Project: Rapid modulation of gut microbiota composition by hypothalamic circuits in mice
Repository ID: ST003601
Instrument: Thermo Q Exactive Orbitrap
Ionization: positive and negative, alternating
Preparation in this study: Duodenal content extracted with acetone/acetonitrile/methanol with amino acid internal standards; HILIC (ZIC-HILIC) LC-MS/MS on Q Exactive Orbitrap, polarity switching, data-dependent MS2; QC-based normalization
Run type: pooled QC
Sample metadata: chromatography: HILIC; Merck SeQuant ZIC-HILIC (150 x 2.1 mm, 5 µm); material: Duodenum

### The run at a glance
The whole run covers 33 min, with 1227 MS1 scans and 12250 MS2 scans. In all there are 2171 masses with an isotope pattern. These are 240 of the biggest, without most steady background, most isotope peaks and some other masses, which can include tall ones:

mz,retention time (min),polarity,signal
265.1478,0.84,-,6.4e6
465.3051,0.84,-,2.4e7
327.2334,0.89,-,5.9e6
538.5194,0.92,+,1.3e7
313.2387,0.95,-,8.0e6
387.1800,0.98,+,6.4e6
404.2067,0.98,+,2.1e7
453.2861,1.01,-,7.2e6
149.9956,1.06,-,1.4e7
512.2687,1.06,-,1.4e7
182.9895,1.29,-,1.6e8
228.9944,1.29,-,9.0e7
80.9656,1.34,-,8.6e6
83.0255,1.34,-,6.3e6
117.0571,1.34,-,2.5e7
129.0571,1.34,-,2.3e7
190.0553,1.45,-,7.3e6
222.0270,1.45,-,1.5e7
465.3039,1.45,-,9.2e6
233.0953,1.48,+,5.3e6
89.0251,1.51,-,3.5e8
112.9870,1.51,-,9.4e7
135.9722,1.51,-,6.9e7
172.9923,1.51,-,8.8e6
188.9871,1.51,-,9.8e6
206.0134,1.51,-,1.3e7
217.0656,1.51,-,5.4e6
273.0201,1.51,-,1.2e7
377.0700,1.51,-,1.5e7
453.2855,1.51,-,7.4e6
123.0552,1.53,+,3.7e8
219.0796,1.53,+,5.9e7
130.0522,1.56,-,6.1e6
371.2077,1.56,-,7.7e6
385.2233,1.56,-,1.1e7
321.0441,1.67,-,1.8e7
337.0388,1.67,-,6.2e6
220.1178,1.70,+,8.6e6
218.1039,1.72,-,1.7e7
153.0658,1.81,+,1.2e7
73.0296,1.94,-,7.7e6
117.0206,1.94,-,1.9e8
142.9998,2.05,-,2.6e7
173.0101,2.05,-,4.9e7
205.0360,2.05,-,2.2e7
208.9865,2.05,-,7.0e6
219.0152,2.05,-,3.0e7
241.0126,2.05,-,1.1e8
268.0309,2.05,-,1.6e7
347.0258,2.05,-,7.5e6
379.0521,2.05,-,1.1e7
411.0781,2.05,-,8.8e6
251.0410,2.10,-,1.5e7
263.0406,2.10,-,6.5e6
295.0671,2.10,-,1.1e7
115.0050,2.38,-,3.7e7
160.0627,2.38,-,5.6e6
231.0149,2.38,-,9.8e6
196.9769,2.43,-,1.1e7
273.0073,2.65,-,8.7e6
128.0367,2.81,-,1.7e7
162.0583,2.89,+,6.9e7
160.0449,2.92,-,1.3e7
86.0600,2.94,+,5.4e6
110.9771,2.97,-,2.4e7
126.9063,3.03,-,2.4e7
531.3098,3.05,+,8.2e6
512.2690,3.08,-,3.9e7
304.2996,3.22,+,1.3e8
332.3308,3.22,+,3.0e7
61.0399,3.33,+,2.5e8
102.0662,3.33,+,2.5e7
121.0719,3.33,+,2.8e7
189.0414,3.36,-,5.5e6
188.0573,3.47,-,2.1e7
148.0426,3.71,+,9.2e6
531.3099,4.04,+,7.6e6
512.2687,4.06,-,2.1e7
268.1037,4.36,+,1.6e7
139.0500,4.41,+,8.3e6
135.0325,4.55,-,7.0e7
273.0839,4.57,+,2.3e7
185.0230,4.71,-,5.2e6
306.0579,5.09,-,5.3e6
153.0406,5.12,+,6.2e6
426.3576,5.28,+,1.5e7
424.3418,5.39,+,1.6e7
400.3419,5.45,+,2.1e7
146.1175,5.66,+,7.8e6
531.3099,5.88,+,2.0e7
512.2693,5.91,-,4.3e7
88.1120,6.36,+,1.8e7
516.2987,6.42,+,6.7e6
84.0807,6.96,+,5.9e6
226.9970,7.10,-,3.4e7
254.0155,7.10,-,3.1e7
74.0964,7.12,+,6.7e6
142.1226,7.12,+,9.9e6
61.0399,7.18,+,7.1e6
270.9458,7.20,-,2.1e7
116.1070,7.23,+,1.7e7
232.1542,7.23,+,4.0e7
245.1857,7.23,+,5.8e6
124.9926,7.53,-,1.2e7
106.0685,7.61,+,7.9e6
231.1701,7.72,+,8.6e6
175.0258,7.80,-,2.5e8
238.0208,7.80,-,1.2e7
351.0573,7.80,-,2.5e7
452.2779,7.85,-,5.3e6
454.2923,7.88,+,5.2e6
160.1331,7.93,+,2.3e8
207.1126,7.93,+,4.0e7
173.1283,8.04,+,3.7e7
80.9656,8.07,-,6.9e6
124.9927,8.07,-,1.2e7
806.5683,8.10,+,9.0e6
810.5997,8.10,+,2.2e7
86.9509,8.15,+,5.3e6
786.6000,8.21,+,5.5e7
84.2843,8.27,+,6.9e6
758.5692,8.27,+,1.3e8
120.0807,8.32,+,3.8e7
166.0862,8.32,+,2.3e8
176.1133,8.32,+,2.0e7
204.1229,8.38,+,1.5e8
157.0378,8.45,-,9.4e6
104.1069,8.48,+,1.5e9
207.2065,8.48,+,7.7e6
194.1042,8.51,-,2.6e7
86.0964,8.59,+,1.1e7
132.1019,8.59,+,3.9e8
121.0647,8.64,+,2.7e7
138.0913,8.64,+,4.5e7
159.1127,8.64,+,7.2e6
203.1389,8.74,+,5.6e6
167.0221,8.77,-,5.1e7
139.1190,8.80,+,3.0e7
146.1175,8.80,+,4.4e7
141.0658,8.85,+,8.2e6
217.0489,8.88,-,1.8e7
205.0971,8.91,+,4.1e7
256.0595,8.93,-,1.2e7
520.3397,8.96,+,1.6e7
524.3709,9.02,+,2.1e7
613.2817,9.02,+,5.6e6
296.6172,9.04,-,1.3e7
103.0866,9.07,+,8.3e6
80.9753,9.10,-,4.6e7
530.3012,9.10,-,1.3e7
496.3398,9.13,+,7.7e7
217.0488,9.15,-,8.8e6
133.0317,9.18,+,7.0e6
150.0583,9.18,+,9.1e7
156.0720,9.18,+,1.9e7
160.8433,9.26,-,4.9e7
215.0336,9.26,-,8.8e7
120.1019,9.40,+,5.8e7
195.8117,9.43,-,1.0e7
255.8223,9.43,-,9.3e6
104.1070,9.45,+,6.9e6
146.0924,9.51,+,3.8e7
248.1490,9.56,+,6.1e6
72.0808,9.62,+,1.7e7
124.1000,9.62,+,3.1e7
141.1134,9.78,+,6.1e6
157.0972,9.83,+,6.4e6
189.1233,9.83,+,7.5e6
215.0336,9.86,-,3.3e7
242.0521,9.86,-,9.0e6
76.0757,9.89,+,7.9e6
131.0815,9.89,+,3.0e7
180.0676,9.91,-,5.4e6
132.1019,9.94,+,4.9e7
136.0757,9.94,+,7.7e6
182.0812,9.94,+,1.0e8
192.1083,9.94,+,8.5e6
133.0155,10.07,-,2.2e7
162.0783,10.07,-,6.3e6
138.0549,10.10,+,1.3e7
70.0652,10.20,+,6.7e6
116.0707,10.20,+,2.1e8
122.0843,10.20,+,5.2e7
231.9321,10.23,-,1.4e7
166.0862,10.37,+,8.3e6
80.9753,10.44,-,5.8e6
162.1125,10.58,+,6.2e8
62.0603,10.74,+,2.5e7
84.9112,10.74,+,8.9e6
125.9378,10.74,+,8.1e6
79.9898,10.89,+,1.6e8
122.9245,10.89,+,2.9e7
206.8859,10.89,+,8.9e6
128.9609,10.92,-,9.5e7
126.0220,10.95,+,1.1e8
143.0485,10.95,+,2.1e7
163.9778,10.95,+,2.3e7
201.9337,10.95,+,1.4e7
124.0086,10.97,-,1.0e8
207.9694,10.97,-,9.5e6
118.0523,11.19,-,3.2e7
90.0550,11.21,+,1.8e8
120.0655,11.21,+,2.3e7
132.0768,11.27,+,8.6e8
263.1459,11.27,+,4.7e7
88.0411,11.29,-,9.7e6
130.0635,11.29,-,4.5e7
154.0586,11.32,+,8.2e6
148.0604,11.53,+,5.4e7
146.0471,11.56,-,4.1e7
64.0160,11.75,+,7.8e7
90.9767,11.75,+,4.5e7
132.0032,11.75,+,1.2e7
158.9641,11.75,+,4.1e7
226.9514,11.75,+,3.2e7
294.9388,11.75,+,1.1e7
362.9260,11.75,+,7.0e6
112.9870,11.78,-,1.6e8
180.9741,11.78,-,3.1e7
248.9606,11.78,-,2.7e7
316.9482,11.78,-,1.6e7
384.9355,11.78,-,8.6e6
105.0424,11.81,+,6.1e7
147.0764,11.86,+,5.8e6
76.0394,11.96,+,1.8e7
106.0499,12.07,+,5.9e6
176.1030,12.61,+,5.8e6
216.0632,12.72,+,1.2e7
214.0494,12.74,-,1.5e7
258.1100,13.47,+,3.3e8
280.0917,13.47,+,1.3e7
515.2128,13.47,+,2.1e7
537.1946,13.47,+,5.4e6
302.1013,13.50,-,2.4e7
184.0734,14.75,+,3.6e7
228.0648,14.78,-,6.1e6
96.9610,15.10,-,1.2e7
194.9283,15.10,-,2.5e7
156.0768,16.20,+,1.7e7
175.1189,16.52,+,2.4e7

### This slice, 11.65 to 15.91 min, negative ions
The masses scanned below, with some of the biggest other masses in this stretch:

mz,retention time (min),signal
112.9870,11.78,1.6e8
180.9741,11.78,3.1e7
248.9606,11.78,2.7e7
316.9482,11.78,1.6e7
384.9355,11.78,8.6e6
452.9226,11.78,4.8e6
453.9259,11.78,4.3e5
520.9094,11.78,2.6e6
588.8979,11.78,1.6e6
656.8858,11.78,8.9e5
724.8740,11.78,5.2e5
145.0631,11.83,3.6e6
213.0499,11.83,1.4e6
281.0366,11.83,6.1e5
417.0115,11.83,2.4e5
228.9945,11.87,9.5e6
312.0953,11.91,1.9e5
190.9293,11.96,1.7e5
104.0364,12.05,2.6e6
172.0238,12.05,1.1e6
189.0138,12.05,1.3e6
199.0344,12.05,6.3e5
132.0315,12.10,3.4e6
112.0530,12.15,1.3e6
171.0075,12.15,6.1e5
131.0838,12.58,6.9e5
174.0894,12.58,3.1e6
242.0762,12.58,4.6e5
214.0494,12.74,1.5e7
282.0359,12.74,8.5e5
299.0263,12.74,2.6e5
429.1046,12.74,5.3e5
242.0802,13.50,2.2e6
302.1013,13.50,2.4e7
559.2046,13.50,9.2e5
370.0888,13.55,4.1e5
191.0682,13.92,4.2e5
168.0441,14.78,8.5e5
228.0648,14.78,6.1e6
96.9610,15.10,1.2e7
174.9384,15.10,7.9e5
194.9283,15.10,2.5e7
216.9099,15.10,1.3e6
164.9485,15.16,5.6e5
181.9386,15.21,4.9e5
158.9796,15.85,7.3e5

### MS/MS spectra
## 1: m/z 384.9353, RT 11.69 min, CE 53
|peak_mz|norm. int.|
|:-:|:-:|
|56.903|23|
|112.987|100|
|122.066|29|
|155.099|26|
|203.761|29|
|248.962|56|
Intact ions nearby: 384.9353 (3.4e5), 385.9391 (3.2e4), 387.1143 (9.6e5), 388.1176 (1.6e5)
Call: Likely inorganic or metal-containing ion. Estimated probability 0.65.

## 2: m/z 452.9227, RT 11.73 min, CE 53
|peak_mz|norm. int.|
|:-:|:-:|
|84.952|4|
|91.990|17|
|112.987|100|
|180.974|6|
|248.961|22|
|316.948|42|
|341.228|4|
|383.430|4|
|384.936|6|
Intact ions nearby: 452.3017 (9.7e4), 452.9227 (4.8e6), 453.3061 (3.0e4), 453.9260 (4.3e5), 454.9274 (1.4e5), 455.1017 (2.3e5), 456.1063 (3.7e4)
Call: Likely inorganic or metal-containing ion. Estimated probability 0.80.

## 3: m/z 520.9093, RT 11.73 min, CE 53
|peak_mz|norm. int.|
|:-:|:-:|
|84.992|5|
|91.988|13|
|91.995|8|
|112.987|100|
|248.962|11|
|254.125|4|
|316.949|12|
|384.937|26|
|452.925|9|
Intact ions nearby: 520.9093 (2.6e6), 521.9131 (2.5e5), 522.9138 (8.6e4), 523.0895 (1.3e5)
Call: Likely inorganic or metal-containing ion. Estimated probability 0.80.

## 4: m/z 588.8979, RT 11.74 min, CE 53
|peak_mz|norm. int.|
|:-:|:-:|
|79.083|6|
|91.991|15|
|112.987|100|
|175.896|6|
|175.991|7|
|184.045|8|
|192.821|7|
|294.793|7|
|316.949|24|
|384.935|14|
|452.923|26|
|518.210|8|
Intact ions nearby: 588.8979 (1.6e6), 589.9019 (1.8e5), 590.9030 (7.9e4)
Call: Likely inorganic or metal-containing ion. Estimated probability 0.80.

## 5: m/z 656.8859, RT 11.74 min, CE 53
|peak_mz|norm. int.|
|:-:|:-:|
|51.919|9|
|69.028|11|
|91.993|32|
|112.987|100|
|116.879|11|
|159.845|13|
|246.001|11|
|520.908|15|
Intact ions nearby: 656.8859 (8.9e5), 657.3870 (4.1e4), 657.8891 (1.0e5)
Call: Likely inorganic or metal-containing ion. Estimated probability 0.65.

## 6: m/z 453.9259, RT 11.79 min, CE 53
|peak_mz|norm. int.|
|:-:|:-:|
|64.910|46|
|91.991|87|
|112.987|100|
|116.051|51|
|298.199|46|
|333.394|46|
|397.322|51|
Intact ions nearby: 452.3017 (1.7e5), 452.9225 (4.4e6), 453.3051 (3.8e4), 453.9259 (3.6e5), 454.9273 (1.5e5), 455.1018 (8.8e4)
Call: Likely inorganic or metal-containing ion. A better scan would help confirm this. Estimated probability 0.78.

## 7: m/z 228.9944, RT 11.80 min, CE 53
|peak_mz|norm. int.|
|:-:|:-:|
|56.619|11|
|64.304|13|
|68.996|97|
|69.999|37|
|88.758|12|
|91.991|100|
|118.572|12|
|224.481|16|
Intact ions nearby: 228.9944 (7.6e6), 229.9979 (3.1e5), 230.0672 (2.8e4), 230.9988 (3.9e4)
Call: The ion is C4H3F6O4-. A better scan would help confirm this.

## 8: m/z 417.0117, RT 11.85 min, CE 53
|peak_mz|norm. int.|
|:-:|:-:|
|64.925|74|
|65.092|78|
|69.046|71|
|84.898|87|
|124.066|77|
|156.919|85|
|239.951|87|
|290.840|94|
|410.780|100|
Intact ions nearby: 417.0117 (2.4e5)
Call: Likely inorganic or metal-containing ion. Estimated probability 0.65.

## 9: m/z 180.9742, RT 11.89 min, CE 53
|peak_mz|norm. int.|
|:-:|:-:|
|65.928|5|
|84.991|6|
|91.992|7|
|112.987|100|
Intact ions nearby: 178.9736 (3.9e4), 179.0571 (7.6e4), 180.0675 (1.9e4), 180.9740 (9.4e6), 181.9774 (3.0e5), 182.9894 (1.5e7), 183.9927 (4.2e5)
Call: Likely inorganic or metal-containing ion. Estimated probability 0.80.

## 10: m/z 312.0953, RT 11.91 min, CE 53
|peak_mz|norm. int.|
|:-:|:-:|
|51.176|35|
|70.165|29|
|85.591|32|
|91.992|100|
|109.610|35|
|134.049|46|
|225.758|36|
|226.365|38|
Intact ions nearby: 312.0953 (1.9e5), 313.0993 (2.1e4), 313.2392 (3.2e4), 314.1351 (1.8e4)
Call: Ion formula probably C11H14N5O6-. A better scan would help confirm this. Much of the strong signal is not assigned to this ion.

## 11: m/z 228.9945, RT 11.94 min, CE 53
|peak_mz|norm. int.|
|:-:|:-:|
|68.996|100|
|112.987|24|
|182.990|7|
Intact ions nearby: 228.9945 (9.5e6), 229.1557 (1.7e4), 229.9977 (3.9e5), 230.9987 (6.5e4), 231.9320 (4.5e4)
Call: Ion formula probably C4H3F6O4-. Estimated probability 0.84.
Peak formulas, by exact mass:
  68.996: CF3-
  182.990: C3HF6O2- (CH2O2 lost)

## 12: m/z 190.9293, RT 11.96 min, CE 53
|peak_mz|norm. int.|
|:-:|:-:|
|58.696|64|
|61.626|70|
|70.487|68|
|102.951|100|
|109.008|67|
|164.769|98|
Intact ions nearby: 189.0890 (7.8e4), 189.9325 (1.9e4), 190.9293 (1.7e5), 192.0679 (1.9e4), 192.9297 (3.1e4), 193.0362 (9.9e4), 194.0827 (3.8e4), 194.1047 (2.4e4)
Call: Likely inorganic or metal-containing ion. A better scan would help confirm this. Estimated probability 0.78.

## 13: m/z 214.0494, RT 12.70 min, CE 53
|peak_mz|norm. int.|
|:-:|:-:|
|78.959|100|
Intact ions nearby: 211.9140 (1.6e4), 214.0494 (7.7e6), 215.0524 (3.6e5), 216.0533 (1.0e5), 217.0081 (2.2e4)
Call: Likely glycerol-3-phosphoethanolamine, NCCOP(=O)(O)OCC(O)CO (C5H14NO6P, [M-H]-). Estimated probability 0.76. Likely class: Glycerophospholipids.
Possible structures for C5H14NO6P [M-H]- (probability):
  glycerol-3-phosphoethanolamine, NCCOP(=O)(O)OCC(O)CO 76%
  NCCOP(=O)(O)OC(CO)CO (in silico) 3%
  other 21%
Peak formulas, by exact mass:
  78.959: O3P- metaphosphate

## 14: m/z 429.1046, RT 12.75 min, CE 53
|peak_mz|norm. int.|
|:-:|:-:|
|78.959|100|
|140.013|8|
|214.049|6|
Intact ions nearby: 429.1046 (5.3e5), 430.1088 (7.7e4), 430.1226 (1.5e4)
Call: Appears at about the same time as scan 13, and the two masses fit one molecule, C5H14NO6P, as [M-H]- there and [2M-H]- here. [2M-H]- of C5H14NO6P; best candidate, uncertain: glycerol-3-phosphoethanolamine, NCCOP(=O)(O)OCC(O)CO. Estimated probability 0.70. Likely class: Glycerophospholipids. Another ion of the same compound would help confirm this.
Peak formulas, by exact mass:
  78.959: O3P-
  214.049: C5H13NO6P-

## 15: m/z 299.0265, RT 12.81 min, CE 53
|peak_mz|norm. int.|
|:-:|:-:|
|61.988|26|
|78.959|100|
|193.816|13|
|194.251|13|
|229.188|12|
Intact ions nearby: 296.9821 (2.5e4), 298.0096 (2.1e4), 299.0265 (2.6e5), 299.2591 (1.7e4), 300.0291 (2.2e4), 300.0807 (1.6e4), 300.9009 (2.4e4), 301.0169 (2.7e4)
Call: Formula candidates: C12H12ClN2O3S-, score 0.16.

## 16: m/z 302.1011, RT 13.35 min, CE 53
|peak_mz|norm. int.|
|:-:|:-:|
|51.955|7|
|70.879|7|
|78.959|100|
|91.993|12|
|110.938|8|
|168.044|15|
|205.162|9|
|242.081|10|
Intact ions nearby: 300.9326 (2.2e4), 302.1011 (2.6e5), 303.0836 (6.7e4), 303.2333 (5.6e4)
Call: Ion C9H21NO8P-, likely [M+CH3COO]- of C7H18NO6P; structure open. Estimated probability 0.92. Likely class: Organic phosphoric acids and derivatives. Another ion of the same compound would help confirm this.
Peak formulas, by exact mass:
  78.959: O3P-
  242.081: C7H17NO6P- (C2H4O2 lost)

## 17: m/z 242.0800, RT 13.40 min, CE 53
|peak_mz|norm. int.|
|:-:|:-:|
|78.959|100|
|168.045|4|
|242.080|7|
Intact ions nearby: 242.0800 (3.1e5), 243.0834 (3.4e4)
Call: Appears at about the same time as scan 16, and the two masses fit one molecule, C7H18NO6P, as [M+CH3COO]- there and [M-H]- here. The ion is then C7H17NO6P-.
Peak formulas, by exact mass:
  78.959: O3P-
  242.080: C7H17NO6P- (precursor)

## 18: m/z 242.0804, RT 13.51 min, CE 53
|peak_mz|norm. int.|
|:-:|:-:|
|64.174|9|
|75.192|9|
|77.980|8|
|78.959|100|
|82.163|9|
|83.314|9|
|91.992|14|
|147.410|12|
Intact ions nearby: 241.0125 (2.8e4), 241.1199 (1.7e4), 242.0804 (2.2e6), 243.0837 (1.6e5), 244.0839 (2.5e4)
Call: Comes out with scan 16, and the two masses fit one molecule, C7H18NO6P, as [M+CH3COO]- there and [M-H]- here. The ion is then C7H17NO6P-.
Peak formulas, by exact mass:
  78.959: O3P-

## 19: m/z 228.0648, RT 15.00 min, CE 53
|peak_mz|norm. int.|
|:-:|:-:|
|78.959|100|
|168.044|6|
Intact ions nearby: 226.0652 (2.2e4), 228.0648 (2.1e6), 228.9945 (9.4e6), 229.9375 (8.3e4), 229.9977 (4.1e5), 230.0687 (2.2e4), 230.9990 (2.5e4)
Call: Likely Phosphocholine, C[N+](C)(C)CCOP(=O)([O-])O (C5H14NO4P, [M+HCOO]-). A better scan would help confirm this. Estimated probability 0.77.
Possible structures (probability):
  Phosphocholine, C[N+](C)(C)CCOP(=O)([O-])O as [M+HCOO]- 77%
  Demanyl phosphate, CN(C)CCOP(=O)(O)O as [M+CH3COO]- 3%
  other 20%
Peak formulas, by exact mass:
  78.959: O3P- metaphosphate
  168.044: C4H11NO4P- (C2H4O2 lost)

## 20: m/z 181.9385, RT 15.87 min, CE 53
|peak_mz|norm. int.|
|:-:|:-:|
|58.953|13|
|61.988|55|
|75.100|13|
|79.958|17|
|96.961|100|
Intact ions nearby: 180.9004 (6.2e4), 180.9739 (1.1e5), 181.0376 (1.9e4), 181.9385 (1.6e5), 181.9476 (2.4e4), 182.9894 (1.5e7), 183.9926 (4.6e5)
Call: Likely inorganic or metal-containing ion. Estimated probability 0.80.

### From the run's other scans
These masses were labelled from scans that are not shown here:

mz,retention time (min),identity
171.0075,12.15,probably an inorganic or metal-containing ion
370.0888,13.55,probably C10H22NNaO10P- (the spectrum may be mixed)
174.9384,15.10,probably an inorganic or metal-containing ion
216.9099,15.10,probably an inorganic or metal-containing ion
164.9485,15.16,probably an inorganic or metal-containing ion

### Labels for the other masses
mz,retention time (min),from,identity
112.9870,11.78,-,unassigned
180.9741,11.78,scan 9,probably an inorganic or metal-containing ion
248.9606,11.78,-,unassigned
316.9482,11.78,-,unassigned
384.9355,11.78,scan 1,probably an inorganic or metal-containing ion
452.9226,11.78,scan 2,probably an inorganic or metal-containing ion
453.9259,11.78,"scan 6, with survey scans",probably an isotope peak of 452.9226
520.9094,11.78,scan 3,probably an inorganic or metal-containing ion
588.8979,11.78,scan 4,probably an inorganic or metal-containing ion
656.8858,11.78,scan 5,probably an inorganic or metal-containing ion
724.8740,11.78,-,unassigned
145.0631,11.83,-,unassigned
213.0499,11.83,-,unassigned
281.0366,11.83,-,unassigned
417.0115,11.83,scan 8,probably an inorganic or metal-containing ion
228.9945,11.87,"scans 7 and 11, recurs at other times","probably C4H3F6O4- (perhaps background, or a peak's tail)"
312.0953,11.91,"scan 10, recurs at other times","tentatively C11H14N5O6- (the spectrum may be mixed) (perhaps background, or a peak's tail)"
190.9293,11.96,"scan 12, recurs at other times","probably an inorganic or metal-containing ion (perhaps background, or a peak's tail)"
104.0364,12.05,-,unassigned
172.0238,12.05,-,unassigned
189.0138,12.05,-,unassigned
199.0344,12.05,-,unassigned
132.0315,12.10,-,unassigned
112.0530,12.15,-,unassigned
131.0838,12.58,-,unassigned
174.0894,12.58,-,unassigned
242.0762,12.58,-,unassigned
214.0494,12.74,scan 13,"likely glycerol-3-phosphoethanolamine, C5H14NO6P [M-H]-"
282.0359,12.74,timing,probably [M-H+HCOONa]- of the molecule that gives 214.0494 (likely glycerol-3-phosphoethanolamine)
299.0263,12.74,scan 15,unassigned
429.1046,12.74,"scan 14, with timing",probably [2M-H]- of the molecule that gives 214.0494 (likely glycerol-3-phosphoethanolamine)
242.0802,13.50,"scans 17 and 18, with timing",probably [M-H]- of the molecule that gives 302.1013 (C7H18NO6P)
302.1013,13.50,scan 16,probably C7H18NO6P [M+CH3COO]-
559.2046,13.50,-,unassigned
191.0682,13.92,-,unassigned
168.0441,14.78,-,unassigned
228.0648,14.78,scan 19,"likely Phosphocholine, C5H14NO4P [M+HCOO]-"
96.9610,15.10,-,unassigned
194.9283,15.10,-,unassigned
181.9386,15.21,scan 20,probably an inorganic or metal-containing ion
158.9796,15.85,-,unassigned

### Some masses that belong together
- At 12.74 min, 3 masses probably come from one molecule, likely glycerol-3-phosphoethanolamine (C5H14NO6P): 214.0494 [M-H]-, 282.0359 [M-H+HCOONa]- and 429.1046 [2M-H]-.
- At 13.50 min, 2 masses probably come from one molecule, C7H18NO6P: 302.1013 [M+CH3COO]- and 242.0802 [M-H]-.